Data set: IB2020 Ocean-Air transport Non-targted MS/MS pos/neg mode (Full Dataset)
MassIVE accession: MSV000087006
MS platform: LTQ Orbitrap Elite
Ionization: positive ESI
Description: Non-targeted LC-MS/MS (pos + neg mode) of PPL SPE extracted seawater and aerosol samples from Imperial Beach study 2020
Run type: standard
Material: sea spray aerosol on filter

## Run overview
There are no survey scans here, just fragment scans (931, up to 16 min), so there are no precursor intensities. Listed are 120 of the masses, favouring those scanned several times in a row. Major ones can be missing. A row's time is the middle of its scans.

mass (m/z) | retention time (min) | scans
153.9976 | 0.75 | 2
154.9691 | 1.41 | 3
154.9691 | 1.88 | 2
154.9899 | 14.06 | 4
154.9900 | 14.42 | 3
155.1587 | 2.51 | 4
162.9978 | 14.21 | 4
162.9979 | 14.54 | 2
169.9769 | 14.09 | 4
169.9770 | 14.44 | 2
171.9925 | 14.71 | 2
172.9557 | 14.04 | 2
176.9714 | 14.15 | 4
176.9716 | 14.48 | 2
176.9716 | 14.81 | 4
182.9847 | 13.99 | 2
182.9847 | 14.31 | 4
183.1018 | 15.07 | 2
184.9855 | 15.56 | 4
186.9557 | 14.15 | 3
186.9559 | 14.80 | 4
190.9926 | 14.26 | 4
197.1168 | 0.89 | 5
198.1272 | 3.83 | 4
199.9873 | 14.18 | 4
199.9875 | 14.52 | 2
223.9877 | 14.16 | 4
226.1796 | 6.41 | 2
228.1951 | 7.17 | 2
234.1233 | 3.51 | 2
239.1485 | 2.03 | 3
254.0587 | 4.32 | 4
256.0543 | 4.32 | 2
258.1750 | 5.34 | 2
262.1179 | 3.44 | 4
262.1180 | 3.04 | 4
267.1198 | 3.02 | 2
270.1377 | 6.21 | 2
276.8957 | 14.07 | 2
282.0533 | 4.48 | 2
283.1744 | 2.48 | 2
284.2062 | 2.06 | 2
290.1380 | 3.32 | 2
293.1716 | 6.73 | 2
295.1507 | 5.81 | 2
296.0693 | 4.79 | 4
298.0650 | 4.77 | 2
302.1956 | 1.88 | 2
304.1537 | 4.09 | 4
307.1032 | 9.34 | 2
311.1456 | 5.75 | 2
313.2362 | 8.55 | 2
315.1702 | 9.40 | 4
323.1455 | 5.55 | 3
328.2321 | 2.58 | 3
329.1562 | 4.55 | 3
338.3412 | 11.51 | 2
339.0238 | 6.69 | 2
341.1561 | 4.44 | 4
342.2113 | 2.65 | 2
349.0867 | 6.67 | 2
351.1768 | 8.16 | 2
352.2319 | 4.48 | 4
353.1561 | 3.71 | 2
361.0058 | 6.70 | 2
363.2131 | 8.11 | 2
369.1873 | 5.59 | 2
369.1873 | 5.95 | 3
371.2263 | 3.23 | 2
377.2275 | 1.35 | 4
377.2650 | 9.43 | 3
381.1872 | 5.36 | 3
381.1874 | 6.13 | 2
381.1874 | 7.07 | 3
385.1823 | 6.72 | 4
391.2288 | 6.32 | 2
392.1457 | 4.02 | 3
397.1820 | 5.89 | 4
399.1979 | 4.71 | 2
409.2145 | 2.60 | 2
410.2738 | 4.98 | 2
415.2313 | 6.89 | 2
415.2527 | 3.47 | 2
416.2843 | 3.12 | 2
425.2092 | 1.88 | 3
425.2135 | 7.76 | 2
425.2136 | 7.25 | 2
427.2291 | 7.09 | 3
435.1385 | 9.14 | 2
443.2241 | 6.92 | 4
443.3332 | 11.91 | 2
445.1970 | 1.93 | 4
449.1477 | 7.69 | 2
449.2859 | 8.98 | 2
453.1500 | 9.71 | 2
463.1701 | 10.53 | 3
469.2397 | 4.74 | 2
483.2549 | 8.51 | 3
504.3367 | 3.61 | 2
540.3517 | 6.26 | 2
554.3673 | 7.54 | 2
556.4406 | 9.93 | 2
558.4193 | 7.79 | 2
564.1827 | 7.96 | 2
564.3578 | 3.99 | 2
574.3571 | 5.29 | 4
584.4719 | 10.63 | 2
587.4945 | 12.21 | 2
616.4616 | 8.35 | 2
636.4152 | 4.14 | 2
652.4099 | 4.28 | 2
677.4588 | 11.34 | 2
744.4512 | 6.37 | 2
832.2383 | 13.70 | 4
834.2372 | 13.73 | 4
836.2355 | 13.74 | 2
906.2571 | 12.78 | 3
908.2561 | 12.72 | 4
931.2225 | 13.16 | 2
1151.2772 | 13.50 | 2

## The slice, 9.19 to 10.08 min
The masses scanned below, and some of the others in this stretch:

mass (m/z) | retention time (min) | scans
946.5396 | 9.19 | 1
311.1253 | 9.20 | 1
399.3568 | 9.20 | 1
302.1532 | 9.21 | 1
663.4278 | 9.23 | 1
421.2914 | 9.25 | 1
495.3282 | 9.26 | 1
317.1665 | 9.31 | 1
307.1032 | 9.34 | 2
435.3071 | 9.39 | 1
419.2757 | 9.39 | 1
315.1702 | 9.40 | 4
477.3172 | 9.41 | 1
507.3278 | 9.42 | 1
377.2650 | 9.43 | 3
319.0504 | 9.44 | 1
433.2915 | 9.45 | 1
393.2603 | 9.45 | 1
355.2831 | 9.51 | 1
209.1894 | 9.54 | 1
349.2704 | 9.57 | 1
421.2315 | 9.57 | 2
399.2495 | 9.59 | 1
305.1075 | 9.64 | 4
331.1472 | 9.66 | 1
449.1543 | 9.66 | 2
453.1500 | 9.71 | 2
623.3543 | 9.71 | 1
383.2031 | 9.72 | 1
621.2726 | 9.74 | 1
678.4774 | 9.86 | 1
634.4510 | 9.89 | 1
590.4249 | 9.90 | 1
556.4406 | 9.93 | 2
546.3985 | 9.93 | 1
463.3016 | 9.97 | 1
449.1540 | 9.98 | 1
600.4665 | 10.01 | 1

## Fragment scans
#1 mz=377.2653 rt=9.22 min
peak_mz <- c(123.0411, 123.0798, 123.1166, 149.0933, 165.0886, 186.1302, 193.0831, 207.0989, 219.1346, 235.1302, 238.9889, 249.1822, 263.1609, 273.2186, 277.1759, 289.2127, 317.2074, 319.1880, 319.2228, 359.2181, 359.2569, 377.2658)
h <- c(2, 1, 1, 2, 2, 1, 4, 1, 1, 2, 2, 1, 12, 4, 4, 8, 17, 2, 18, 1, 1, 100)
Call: Ion C21H38NaO4+, likely [M+Na]+ of C21H38O4; structure open. Estimated probability 0.82.
Annotated peaks: m/z 377.2658 C21H38NaO4+ precursor; m/z 319.2228 C18H32NaO3+ (loss of C3H6O); m/z 317.2074 C18H30NaO3+ (loss of C3H8O); m/z 289.2127 C17H30NaO2+ (loss of C4H8O2); m/z 277.1759 C15H26NaO3+ (loss of C6H12O); m/z 273.2186 C17H30NaO+ (loss of C4H8O3); m/z 263.1609 C14H24NaO3+ (loss of C7H14O); m/z 249.1822 C14H26NaO2+ (loss of C7H12O2); m/z 235.1302 C12H20NaO3+ (loss of C9H18O); m/z 219.1346 C12H20NaO2+ (loss of C9H18O2); m/z 207.0989 C10H16NaO3+ (loss of C11H22O); m/z 193.0831 C9H14NaO3+ (loss of C12H24O); m/z 165.0886 C8H14NaO2+; m/z 149.0933 C8H14NaO+; m/z 123.1166 C9H15+; m/z 123.0798 C8H11O+; m/z 123.0411 C5H8NaO2+

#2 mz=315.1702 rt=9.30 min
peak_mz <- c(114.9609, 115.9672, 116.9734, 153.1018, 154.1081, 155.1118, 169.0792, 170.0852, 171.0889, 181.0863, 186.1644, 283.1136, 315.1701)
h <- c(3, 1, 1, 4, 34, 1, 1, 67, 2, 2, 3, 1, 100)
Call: Fragments with one fitting formula: 154.1081 C6H12N5+, 153.1018 C8H13N2O+.

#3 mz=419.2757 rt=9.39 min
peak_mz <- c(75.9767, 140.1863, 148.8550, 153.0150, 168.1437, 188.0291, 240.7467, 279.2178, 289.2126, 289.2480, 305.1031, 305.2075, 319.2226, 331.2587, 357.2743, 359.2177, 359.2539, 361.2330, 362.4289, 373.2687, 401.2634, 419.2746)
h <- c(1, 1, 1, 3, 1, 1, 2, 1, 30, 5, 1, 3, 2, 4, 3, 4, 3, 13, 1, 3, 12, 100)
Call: Ion C23H40NaO5+, likely [M+Na]+ of C23H40O5; structure open. Estimated probability 0.89.
Annotated peaks: m/z 419.2746 C23H40NaO5+ precursor; m/z 401.2634 C23H38NaO4+ (loss of H2O); m/z 373.2687 C22H38NaO3+ (loss of CH2O2); m/z 361.2330 C20H34NaO4+ (loss of C3H6O); m/z 359.2539 C21H36NaO3+ (loss of C2H4O2); m/z 359.2177 C20H32NaO4+ (loss of C3H8O); m/z 357.2743 C22H38NaO2+ (loss of CH2O3); m/z 331.2587 C20H36NaO2+ (loss of C3H4O3); m/z 319.2226 C18H32NaO3+ (loss of C5H8O2); m/z 305.2075 C17H30NaO3+ (loss of C6H10O2); m/z 289.2480 C18H34NaO+ (loss of C5H6O4); m/z 289.2126 C17H30NaO2+ (loss of C6H10O3); m/z 153.0150 C5H6NaO4+

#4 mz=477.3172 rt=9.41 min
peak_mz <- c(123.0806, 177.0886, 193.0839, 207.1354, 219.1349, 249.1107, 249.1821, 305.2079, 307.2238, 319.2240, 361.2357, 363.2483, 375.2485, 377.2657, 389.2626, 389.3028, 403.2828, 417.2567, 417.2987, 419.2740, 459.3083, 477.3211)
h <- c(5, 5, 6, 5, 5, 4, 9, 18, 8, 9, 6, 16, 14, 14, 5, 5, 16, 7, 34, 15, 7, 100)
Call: Ranked ion formulas (unconfirmed): C26H46NaO6+, score 0.23.

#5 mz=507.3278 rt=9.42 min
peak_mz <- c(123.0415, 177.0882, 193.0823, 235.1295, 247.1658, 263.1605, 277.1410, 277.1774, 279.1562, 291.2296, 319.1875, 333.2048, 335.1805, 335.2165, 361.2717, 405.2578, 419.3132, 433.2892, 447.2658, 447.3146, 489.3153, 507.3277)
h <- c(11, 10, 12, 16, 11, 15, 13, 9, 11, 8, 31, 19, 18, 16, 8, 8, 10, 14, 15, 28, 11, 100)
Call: Tentative composition C27H48NaO7+. Another ion of the same compound would help confirm this. Estimated probability 0.53.
Annotated peaks: m/z 507.3277 C27H48NaO7+ precursor; m/z 489.3153 C27H46NaO6+ (loss of H2O); m/z 419.3132 C26H43O4+; m/z 361.2717 C23H37O3+; m/z 319.1875 C17H28NaO4+ (loss of C10H20O3); m/z 279.1562 C14H24NaO4+; m/z 263.1605 C14H24NaO3+; m/z 247.1658 C14H24NaO2+; m/z 235.1295 C12H20NaO3+; m/z 193.0823 C9H14NaO3+; m/z 177.0882 C9H14NaO2+; m/z 123.0415 C5H8NaO2+

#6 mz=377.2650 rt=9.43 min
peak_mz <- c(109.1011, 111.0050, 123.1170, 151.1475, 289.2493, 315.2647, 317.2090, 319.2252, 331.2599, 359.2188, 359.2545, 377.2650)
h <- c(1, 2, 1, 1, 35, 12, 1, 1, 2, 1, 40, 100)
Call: Ion C21H38NaO4+, likely [M+Na]+ of C21H38O4; structure open. Estimated probability 0.98.
Annotated peaks: m/z 377.2650 C21H38NaO4+ precursor; m/z 359.2545 C21H36NaO3+ (loss of H2O); m/z 331.2599 C20H36NaO2+ (loss of CH2O2); m/z 315.2647 C20H36NaO+ (loss of CH2O3); m/z 289.2493 C18H34NaO+ (loss of C3H4O3); m/z 111.0050 C3H4NaO3+
Ranked candidates for C21H38O4 [M+Na]+: Rioprostil, CCCCC(C)(O)CC=CC1C(O)CC(=O)C1CCCCCCCO 12%; CCCCC(CC)CC(C)=CC1(CC)CC(CC)C(CC(=O)O)OO1 6%; something else 82%

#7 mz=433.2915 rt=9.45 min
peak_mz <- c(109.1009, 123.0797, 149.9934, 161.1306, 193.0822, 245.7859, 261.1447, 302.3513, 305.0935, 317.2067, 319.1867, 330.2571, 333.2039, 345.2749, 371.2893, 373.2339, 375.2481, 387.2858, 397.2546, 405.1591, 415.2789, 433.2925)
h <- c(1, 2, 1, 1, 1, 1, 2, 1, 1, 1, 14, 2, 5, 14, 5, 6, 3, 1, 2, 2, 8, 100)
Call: Ion C24H42NaO5+, likely [M+Na]+ of C24H42O5; structure open. Estimated probability 0.88.
Annotated peaks: m/z 433.2925 C24H42NaO5+ precursor; m/z 415.2789 C24H40NaO4+ (loss of H2O); m/z 387.2858 C23H40NaO3+ (loss of CH2O2); m/z 375.2481 C21H36NaO4+ (loss of C3H6O); m/z 373.2339 C21H34NaO4+ (loss of C3H8O); m/z 345.2749 C21H38NaO2+ (loss of C3H4O3); m/z 319.1867 C17H28NaO4+ (loss of C7H14O); m/z 317.2067 C18H30NaO3+ (loss of C6H12O2); m/z 261.1447 C14H22NaO3+ (loss of C10H20O2); m/z 193.0822 C9H14NaO3+; m/z 123.0797 C8H11O+; m/z 109.1009 C8H13+

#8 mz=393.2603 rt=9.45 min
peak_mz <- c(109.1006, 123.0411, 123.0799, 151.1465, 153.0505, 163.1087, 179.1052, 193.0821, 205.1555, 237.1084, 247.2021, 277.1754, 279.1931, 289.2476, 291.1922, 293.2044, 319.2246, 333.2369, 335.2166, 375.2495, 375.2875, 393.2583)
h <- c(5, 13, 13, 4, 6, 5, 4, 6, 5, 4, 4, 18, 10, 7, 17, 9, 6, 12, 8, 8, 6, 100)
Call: Ion C21H38NaO5+, likely [M+Na]+ of C21H38O5; structure open. Estimated probability 0.87.
Annotated peaks: m/z 393.2583 C21H38NaO5+ precursor; m/z 375.2495 C21H36NaO4+ (loss of H2O); m/z 319.2246 C20H31O3+; m/z 291.1922 C16H28NaO3+ (loss of C5H10O2); m/z 277.1754 C15H26NaO3+ (loss of C6H12O2); m/z 247.2021 C15H28NaO+ (loss of C6H10O4); m/z 237.1084 C11H18NaO4+ (loss of C10H20O); m/z 205.1555 C12H22NaO+ (loss of C9H16O4); m/z 193.0821 C9H14NaO3+; m/z 179.1052 C11H15O2+; m/z 163.1087 C9H16NaO+; m/z 123.0799 C8H11O+; m/z 123.0411 C5H8NaO2+; m/z 109.1006 C8H13+

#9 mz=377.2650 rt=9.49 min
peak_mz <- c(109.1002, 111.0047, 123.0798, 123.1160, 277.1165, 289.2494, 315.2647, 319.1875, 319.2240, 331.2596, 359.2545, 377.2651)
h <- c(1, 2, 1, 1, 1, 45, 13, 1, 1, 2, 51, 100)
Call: Ion C21H38NaO4+, likely [M+Na]+ of C21H38O4; structure open. Estimated probability 0.98.
Annotated peaks: m/z 377.2651 C21H38NaO4+ precursor; m/z 359.2545 C21H36NaO3+ (loss of H2O); m/z 331.2596 C20H36NaO2+ (loss of CH2O2); m/z 315.2647 C20H36NaO+ (loss of CH2O3); m/z 289.2494 C18H34NaO+ (loss of C3H4O3)
Ranked candidates for C21H38O4 [M+Na]+: Rioprostil, CCCCC(C)(O)CC=CC1C(O)CC(=O)C1CCCCCCCO 12%; CCCCC(CC)CC(C)=CC1(CC)CC(CC)C(CC(=O)O)OO1 6%; something else 82%

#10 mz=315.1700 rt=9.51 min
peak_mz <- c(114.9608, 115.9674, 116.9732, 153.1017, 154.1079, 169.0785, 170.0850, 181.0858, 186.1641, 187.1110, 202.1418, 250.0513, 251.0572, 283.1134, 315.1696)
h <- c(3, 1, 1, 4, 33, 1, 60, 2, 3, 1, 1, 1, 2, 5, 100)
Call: Fragments with one fitting formula: 154.1079 C6H12N5+, 153.1017 C8H13N2O+.

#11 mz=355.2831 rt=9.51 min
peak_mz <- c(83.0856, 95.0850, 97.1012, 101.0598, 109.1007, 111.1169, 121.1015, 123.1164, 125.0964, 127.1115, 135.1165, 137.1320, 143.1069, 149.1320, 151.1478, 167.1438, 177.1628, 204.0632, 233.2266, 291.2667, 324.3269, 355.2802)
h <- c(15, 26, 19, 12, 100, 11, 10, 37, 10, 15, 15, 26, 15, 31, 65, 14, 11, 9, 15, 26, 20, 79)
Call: This mass peaks at the same time as that of scan 1, and the two masses fit one molecule, C21H38O4, as [M+Na]+ there and [M+H]+ here. From this scan alone: Precursor loses CH2O2 + H2O to 291.2667. Ranked ion formulas (unconfirmed): C21H39O4+, score 0.82. The first would be C21H38O4 as [M+H]+. Assuming C21H39O4+: peaks explained: 291.2667 C20H35O+, 177.1628 C13H21+, 151.1478 C11H19+, 149.1320 C11H17+, 143.1069 C8H15O2+, 137.1320 C10H17+, 135.1165 C10H15+, 127.1115 C8H15O+, 125.0964 C8H13O+, 123.1164 C9H15+, 121.1015 C9H13+, 111.1169 C8H15+, 109.1007 C8H13+, 101.0598 C5H9O2+, 97.1012 C7H13+, 95.0850 C7H11+, 83.0856 C6H11+. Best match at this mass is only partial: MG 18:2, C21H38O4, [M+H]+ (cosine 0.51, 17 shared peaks).

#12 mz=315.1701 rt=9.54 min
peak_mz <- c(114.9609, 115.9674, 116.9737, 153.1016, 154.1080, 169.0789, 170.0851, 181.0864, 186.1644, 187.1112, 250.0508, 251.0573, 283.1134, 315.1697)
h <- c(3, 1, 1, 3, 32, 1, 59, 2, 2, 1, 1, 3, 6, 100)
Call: Fragments with one fitting formula: 154.1080 C6H12N5+, 153.1016 C8H13N2O+.

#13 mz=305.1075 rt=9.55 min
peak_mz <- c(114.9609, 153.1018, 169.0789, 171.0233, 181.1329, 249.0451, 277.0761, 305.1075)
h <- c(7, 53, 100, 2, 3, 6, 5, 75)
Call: [M+H]+ of C12H21N2O3PS: diazinon, CCOP(=S)(OCC)Oc1cc(C)nc(C(C)C)n1. Estimated probability 0.93. Likely class: Carboxylic acids and derivatives.
Annotated peaks: m/z 305.1075 C12H22N2O3PS+ precursor; m/z 277.0761 C10H18N2O3PS+ (loss of C2H4); m/z 249.0451 C8H14N2O3PS+ (loss of C4H8); m/z 169.0789 C8H13N2S+ (loss of C4H9O3P); m/z 114.9609 H4O3PS+ (loss of C12H18N2)
Ranked candidates for C12H21N2O3PS [M+H]+: diazinon, CCOP(=S)(OCC)Oc1cc(C)nc(C(C)C)n1 93%; something else 7%

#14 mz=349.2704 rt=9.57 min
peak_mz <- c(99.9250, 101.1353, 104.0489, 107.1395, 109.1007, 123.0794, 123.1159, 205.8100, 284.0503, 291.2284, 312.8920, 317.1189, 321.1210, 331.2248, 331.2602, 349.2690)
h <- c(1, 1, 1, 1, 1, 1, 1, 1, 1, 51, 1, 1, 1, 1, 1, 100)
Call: Tentative composition C20H38NaO3+. Estimated probability 0.82.
Annotated peaks: m/z 349.2690 C20H38NaO3+ precursor; m/z 291.2284 C17H32NaO2+ (loss of C3H6O)

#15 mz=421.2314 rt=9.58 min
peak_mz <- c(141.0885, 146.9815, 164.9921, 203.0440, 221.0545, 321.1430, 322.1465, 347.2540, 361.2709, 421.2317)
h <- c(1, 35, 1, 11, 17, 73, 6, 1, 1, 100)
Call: Ion C18H39NaO7P+, likely [M+Na]+ of C18H39O7P; structure open. Estimated probability 1.00. Likely class: Organic phosphoric acids and derivatives.
Annotated peaks: m/z 421.2317 C18H39NaO7P+ precursor; m/z 321.1430 C12H27NaO6P+ (loss of C6H12O); m/z 221.0545 C6H15NaO5P+; m/z 203.0440 C6H13NaO4P+; m/z 146.9815 C2H5NaO4P+
Ranked candidates for C18H39O7P [M+Na]+: Tri(butoxyethyl)phosphate, CCCCOCCOP(=O)(OCCOCCCC)OCCOCCCC 17%; something else 83%

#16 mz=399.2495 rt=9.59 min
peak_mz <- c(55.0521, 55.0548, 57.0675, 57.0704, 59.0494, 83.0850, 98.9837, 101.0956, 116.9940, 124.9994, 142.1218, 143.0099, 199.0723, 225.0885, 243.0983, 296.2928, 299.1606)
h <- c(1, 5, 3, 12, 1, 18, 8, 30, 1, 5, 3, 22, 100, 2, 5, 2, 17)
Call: Comes out with scan 15, and together they fit one molecule, C18H39O7P, as [M+Na]+ there and [M+H]+ here. C18H39O7P, seen as [M+H]+. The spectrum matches Tri(butoxyethyl)phosphate, CCCCOCCOP(=O)(OCCOCCCC)OCCOCCCC (MSI level 2). Compound class: Organic phosphoric acids and derivatives.
Annotated peaks: m/z 299.1606 C12H28O6P+ (loss of C6H12O); m/z 243.0983 C8H20O6P+ (loss of C10H20O); m/z 225.0885 C8H18O5P+ (loss of C10H22O2); m/z 199.0723 C6H16O5P+; m/z 143.0099 C2H8O5P+; m/z 124.9994 C2H6O4P+; m/z 101.0956 C6H13O+; m/z 98.9837 H4O4P+; m/z 83.0850 C6H11+; m/z 59.0494 C3H7O+; m/z 57.0704 C4H9+

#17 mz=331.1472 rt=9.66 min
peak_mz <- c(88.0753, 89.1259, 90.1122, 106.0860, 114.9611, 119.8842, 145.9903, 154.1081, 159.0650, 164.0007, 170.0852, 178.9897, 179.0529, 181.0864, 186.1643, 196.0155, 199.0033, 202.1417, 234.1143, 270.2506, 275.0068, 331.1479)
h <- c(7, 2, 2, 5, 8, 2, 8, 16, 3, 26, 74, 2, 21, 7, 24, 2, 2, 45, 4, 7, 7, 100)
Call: Fragments with one fitting formula: 154.1081 C6H12N5+, 106.0860 C4H12NO2+, 88.0753 C4H10NO+.

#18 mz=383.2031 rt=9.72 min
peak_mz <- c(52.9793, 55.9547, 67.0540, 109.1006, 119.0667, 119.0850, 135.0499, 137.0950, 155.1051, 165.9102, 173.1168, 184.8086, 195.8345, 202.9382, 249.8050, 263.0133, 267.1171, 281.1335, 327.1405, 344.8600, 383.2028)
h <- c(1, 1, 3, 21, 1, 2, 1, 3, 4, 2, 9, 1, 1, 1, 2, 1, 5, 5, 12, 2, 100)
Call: [M+Na]+ of C18H32O7; best candidate, uncertain: Tributyl citrate, CCCCOC(=O)CC(O)(CC(=O)OCCCC)C(=O)OCCCC. Estimated probability 0.67. Likely class: Carboxylic acids and derivatives. This scan alone may not settle the call.
Annotated peaks: m/z 383.2028 C18H32NaO7+ precursor; m/z 327.1405 C14H24NaO7+ (loss of C4H8); m/z 173.1168 C9H17O3+; m/z 155.1051 C9H15O2+; m/z 137.0950 C9H13O+; m/z 119.0850 C9H11+; m/z 109.1006 C8H13+; m/z 67.0540 C5H7+
Ranked candidates for C18H32O7 [M+Na]+: Tributyl citrate, CCCCOC(=O)CC(O)(CC(=O)OCCCC)C(=O)OCCCC 67%; tris(2-methylpropyl) 2-hydroxypropane-1,2,3-tricarboxylate, CC(C)COC(=O)CC(O)(CC(=O)OCC(C)C)C(=O)OCC(C)C 9%; dibutyl 2-(1-butylperoxyethenyl)-2-hydroxybutanedioate, C=C(OOCCCC)C(O)(CC(=O)OCCCC)C(=O)OCCCC 4%; something else 20%

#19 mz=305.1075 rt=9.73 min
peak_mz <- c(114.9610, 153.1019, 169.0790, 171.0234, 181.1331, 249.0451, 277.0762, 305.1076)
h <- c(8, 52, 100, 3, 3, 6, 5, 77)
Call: [M+H]+ of C12H21N2O3PS: diazinon, CCOP(=S)(OCC)Oc1cc(C)nc(C(C)C)n1. Estimated probability 0.93. Likely class: Carboxylic acids and derivatives.
Annotated peaks: m/z 305.1076 C12H22N2O3PS+ precursor; m/z 277.0762 C10H18N2O3PS+ (loss of C2H4); m/z 249.0451 C8H14N2O3PS+ (loss of C4H8); m/z 169.0790 C8H13N2S+ (loss of C4H9O3P); m/z 114.9610 H4O3PS+ (loss of C12H18N2)
Ranked candidates for C12H21N2O3PS [M+H]+: diazinon, CCOP(=S)(OCC)Oc1cc(C)nc(C(C)C)n1 93%; something else 7%

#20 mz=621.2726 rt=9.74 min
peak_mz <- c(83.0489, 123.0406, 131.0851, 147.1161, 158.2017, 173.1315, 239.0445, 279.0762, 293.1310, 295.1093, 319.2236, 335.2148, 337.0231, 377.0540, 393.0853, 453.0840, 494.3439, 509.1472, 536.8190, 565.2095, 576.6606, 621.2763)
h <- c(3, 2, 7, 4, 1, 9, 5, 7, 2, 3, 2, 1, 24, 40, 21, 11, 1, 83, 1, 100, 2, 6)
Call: Precursor loses C4H8 to 565.2095. Fragments with one fitting formula: 173.1315 C13H17+, 131.0851 C10H11+. Ranked ion formulas (unconfirmed): C33H41N4O6S+, score 0.13.

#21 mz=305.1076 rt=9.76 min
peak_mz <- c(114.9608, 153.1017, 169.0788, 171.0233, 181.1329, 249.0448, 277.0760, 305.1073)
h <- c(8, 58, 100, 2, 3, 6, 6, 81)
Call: [M+H]+ of C12H21N2O3PS: diazinon, CCOP(=S)(OCC)Oc1cc(C)nc(C(C)C)n1. Estimated probability 0.93. Likely class: Carboxylic acids and derivatives.
Annotated peaks: m/z 305.1073 C12H22N2O3PS+ precursor; m/z 277.0760 C10H18N2O3PS+ (loss of C2H4); m/z 249.0448 C8H14N2O3PS+ (loss of C4H8); m/z 169.0788 C8H13N2S+ (loss of C4H9O3P); m/z 114.9608 H4O3PS+ (loss of C12H18N2)
Ranked candidates for C12H21N2O3PS [M+H]+: diazinon, CCOP(=S)(OCC)Oc1cc(C)nc(C(C)C)n1 93%; something else 7%

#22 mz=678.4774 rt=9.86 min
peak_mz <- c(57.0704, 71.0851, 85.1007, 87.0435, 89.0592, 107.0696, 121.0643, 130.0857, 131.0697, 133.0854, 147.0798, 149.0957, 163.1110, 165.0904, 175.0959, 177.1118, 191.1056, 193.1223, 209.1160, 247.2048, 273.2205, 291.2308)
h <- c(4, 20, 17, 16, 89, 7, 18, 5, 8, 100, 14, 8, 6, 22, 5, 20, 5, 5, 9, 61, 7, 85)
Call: [M+NH4]+ of C35H64O11; a weak lead is CCCCCCCCCc1ccc(OCCOCCOCCOCCOCCOCCOCCOCCOCCOCCO)cc1 or something close to it. Estimated probability 0.52. Likely class: Phenol ethers.
Annotated peaks: m/z 291.2308 C19H31O2+; m/z 273.2205 C19H29O+; m/z 247.2048 C17H27O+; m/z 209.1160 C12H17O3+; m/z 193.1223 C12H17O2+; m/z 191.1056 C12H15O2+; m/z 177.1118 C8H17O4+; m/z 175.0959 C8H15O4+; m/z 165.0904 C10H13O2+; m/z 163.1110 C11H15O+; m/z 149.0957 C10H13O+; m/z 147.0798 C10H11O+; m/z 133.0854 C6H13O3+; m/z 131.0697 C6H11O3+; m/z 121.0643 C8H9O+; m/z 107.0696 C4H11O3+; m/z 89.0592 C4H9O2+; m/z 87.0435 C4H7O2+; m/z 85.1007 C6H13+; m/z 71.0851 C5H11+
Ranked candidates for C35H64O11 [M+NH4]+: CCCCCCCCCc1ccc(OCCOCCOCCOCCOCCOCCOCCOCCOCCOCCO)cc1 18%; CCCCCCC(C)(C)c1ccc(OCCOCCOCCOCCOCCOCCOCCOCCOCCOCCO)cc1 14%; CC(C)CC(C)CC(C)c1ccc(OCCOCCOCCOCCOCCOCCOCCOCCOCCOCCO)cc1 6%; something else 62%

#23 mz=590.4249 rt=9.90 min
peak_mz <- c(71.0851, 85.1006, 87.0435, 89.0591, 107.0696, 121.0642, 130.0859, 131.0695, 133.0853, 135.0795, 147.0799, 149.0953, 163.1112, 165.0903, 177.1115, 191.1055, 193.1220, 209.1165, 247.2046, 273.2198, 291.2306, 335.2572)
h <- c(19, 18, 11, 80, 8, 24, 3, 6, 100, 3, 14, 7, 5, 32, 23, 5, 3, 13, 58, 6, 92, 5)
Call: [M+NH4]+ of C31H56O9; a weak lead is CCCCCCCCCc1ccc(OCCOCCOCCOCCOCCOCCOCCOCCO)cc1 or something close to it. Estimated probability 0.52. Likely class: Phenol ethers.
Annotated peaks: m/z 291.2306 C19H31O2+; m/z 273.2198 C19H29O+; m/z 247.2046 C17H27O+; m/z 209.1165 C12H17O3+; m/z 191.1055 C12H15O2+; m/z 165.0903 C10H13O2+; m/z 163.1112 C11H15O+; m/z 149.0953 C10H13O+; m/z 147.0799 C10H11O+; m/z 131.0695 C6H11O3+; m/z 121.0642 C8H9O+; m/z 107.0696 C4H11O3+; m/z 87.0435 C4H7O2+; m/z 85.1006 C6H13+; m/z 71.0851 C5H11+
Ranked candidates for C31H56O9 [M+NH4]+: CCCCCCCCCc1ccc(OCCOCCOCCOCCOCCOCCOCCOCCO)cc1 30%; CCCCCCC(C)(C)c1ccc(OCCOCCOCCOCCOCCOCCOCCOCCO)cc1 20%; something else 50%

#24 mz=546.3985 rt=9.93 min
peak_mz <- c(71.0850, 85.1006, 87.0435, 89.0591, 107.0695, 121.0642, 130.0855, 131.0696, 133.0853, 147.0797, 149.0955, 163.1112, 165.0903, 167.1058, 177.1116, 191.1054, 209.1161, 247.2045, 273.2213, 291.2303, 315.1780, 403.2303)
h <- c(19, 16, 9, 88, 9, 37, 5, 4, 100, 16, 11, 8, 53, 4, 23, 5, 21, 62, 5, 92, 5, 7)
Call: [M+NH4]+ of C29H52O8; a weak lead is CCCCCCCCCc1ccc(OCCOCCOCCOCCOCCOCCOCCO)cc1 or something close to it. Estimated probability 0.52.
Annotated peaks: m/z 403.2303 C20H35O8+ (loss of C9H21N); m/z 315.1780 C16H27O6+; m/z 291.2303 C19H31O2+; m/z 247.2045 C17H27O+; m/z 209.1161 C12H17O3+; m/z 191.1054 C12H15O2+; m/z 167.1058 C10H15O2+; m/z 165.0903 C10H13O2+; m/z 163.1112 C11H15O+; m/z 149.0955 C10H13O+; m/z 147.0797 C10H11O+; m/z 131.0696 C6H11O3+; m/z 121.0642 C8H9O+; m/z 107.0695 C4H11O3+; m/z 87.0435 C4H7O2+; m/z 85.1006 C6H13+; m/z 71.0850 C5H11+
Ranked candidates for C29H52O8 [M+NH4]+: CCCCCCCCCc1ccc(OCCOCCOCCOCCOCCOCCOCCO)cc1 22%; CCCCCCC(C)(C)c1ccc(OCCOCCOCCOCCOCCOCCOCCO)cc1 18%; something else 60%

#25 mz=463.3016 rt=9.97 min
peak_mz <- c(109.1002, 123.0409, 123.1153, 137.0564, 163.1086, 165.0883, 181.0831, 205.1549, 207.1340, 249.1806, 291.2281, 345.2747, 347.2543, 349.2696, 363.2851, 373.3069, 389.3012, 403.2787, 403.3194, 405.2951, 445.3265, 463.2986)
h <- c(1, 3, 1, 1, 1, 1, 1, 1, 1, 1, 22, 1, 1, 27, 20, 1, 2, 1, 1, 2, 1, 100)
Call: Ranked ion formulas (unconfirmed): C25H44NaO6+, score 0.19.

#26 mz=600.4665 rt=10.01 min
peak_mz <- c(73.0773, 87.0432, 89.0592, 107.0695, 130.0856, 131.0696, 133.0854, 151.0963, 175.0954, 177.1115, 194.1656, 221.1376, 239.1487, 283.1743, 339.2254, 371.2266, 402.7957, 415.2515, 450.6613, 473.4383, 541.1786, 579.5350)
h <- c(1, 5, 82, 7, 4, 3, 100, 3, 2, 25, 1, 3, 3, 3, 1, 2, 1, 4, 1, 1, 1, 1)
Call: Likely Polidocanol, CCCCCCCCCCCCOCCOCCOCCOCCOCCOCCOCCOCCOCCO or a close isomer (C30H62O10, [M+NH4]+). Estimated probability 0.86.
Annotated peaks: m/z 177.1115 C8H17O4+; m/z 133.0854 C6H13O3+; m/z 107.0695 C4H11O3+; m/z 89.0592 C4H9O2+; m/z 87.0432 C4H7O2+

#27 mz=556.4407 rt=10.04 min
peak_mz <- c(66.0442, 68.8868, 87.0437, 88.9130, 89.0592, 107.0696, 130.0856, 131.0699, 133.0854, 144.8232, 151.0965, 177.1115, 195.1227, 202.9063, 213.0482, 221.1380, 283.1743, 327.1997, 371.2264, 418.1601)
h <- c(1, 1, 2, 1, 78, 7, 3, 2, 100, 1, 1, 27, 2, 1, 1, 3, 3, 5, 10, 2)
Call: Likely Octaethylene glycol monododecyl ether, CCCCCCCCCCCCOCCOCCOCCOCCOCCOCCOCCOCCO or a close isomer (C28H58O9, [M+NH4]+). Estimated probability 0.70. Likely class: Organooxygen compounds.
Annotated peaks: m/z 371.2264 C16H35O9+ (loss of C12H27N); m/z 327.1997 C14H31O8+; m/z 177.1115 C8H17O4+; m/z 133.0854 C6H13O3+; m/z 107.0696 C4H11O3+; m/z 89.0592 C4H9O2+

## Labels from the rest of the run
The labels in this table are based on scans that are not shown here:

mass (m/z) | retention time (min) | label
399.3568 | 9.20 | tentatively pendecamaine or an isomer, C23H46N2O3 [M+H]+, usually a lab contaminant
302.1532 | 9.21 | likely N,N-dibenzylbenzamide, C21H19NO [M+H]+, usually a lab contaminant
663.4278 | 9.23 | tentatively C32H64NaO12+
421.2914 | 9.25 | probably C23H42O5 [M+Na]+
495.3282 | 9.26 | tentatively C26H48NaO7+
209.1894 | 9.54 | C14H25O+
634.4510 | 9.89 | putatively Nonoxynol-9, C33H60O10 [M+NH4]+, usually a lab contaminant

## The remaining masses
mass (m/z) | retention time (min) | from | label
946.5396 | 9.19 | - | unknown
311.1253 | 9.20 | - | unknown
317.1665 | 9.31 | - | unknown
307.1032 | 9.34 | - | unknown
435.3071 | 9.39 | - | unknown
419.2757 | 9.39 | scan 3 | probably C23H40O5 [M+Na]+
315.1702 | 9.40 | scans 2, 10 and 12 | unknown
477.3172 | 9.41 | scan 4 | unknown
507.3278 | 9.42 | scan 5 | tentatively C27H48NaO7+
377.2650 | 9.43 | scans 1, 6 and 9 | probably C21H38O4 [M+Na]+
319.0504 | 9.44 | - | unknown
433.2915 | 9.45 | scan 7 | probably C24H42O5 [M+Na]+
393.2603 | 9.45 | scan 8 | probably C21H38O5 [M+Na]+
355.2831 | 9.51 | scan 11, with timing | probably [M+H]+ of the molecule that gives 377.2650 (C21H38O4)
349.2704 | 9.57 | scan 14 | tentatively C20H38NaO3+
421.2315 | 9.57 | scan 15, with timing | probably [M+Na]+ of the molecule that gives 399.2495 (putatively Tri(butoxyethyl)phosphate), usually a lab contaminant
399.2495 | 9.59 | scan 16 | putatively Tri(butoxyethyl)phosphate, C18H39O7P [M+H]+, usually a lab contaminant
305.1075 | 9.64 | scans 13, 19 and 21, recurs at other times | diazinon, C12H21N2O3PS [M+H]+ (perhaps background, or a peak's tail)
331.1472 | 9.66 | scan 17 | unknown
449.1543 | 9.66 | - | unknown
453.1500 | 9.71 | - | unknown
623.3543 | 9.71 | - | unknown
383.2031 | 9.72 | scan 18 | tentatively Tributyl citrate, C18H32O7 [M+Na]+, usually a lab contaminant
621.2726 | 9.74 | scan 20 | unknown
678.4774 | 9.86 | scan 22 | tentatively CCCCCCCCCc1ccc(OCCOCCOCCOCCOCCOCCOCCOCCOCCOCCO)cc1 or an isomer, C35H64O11 [M+NH4]+, usually a lab contaminant
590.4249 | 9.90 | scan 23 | tentatively CCCCCCCCCc1ccc(OCCOCCOCCOCCOCCOCCOCCOCCO)cc1 or an isomer, C31H56O9 [M+NH4]+, usually a lab contaminant
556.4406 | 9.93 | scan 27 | likely Octaethylene glycol monododecyl ether or an isomer, C28H58O9 [M+NH4]+, usually a lab contaminant
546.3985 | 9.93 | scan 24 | tentatively CCCCCCCCCc1ccc(OCCOCCOCCOCCOCCOCCOCCO)cc1 or an isomer, C29H52O8 [M+NH4]+, usually a lab contaminant
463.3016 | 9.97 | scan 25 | unknown
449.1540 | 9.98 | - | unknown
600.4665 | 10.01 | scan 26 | likely Polidocanol or an isomer, C30H62O10 [M+NH4]+, usually a lab contaminant

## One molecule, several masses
- At 9.43 min, 2 masses probably come from one molecule, C21H38O4: 377.2650 [M+Na]+ and 355.2831 [M+H]+.
- At 9.59 min, 2 masses probably come from one molecule, putatively Tri(butoxyethyl)phosphate (C18H39O7P), usually a lab contaminant: 399.2495 [M+H]+ and 421.2315 [M+Na]+.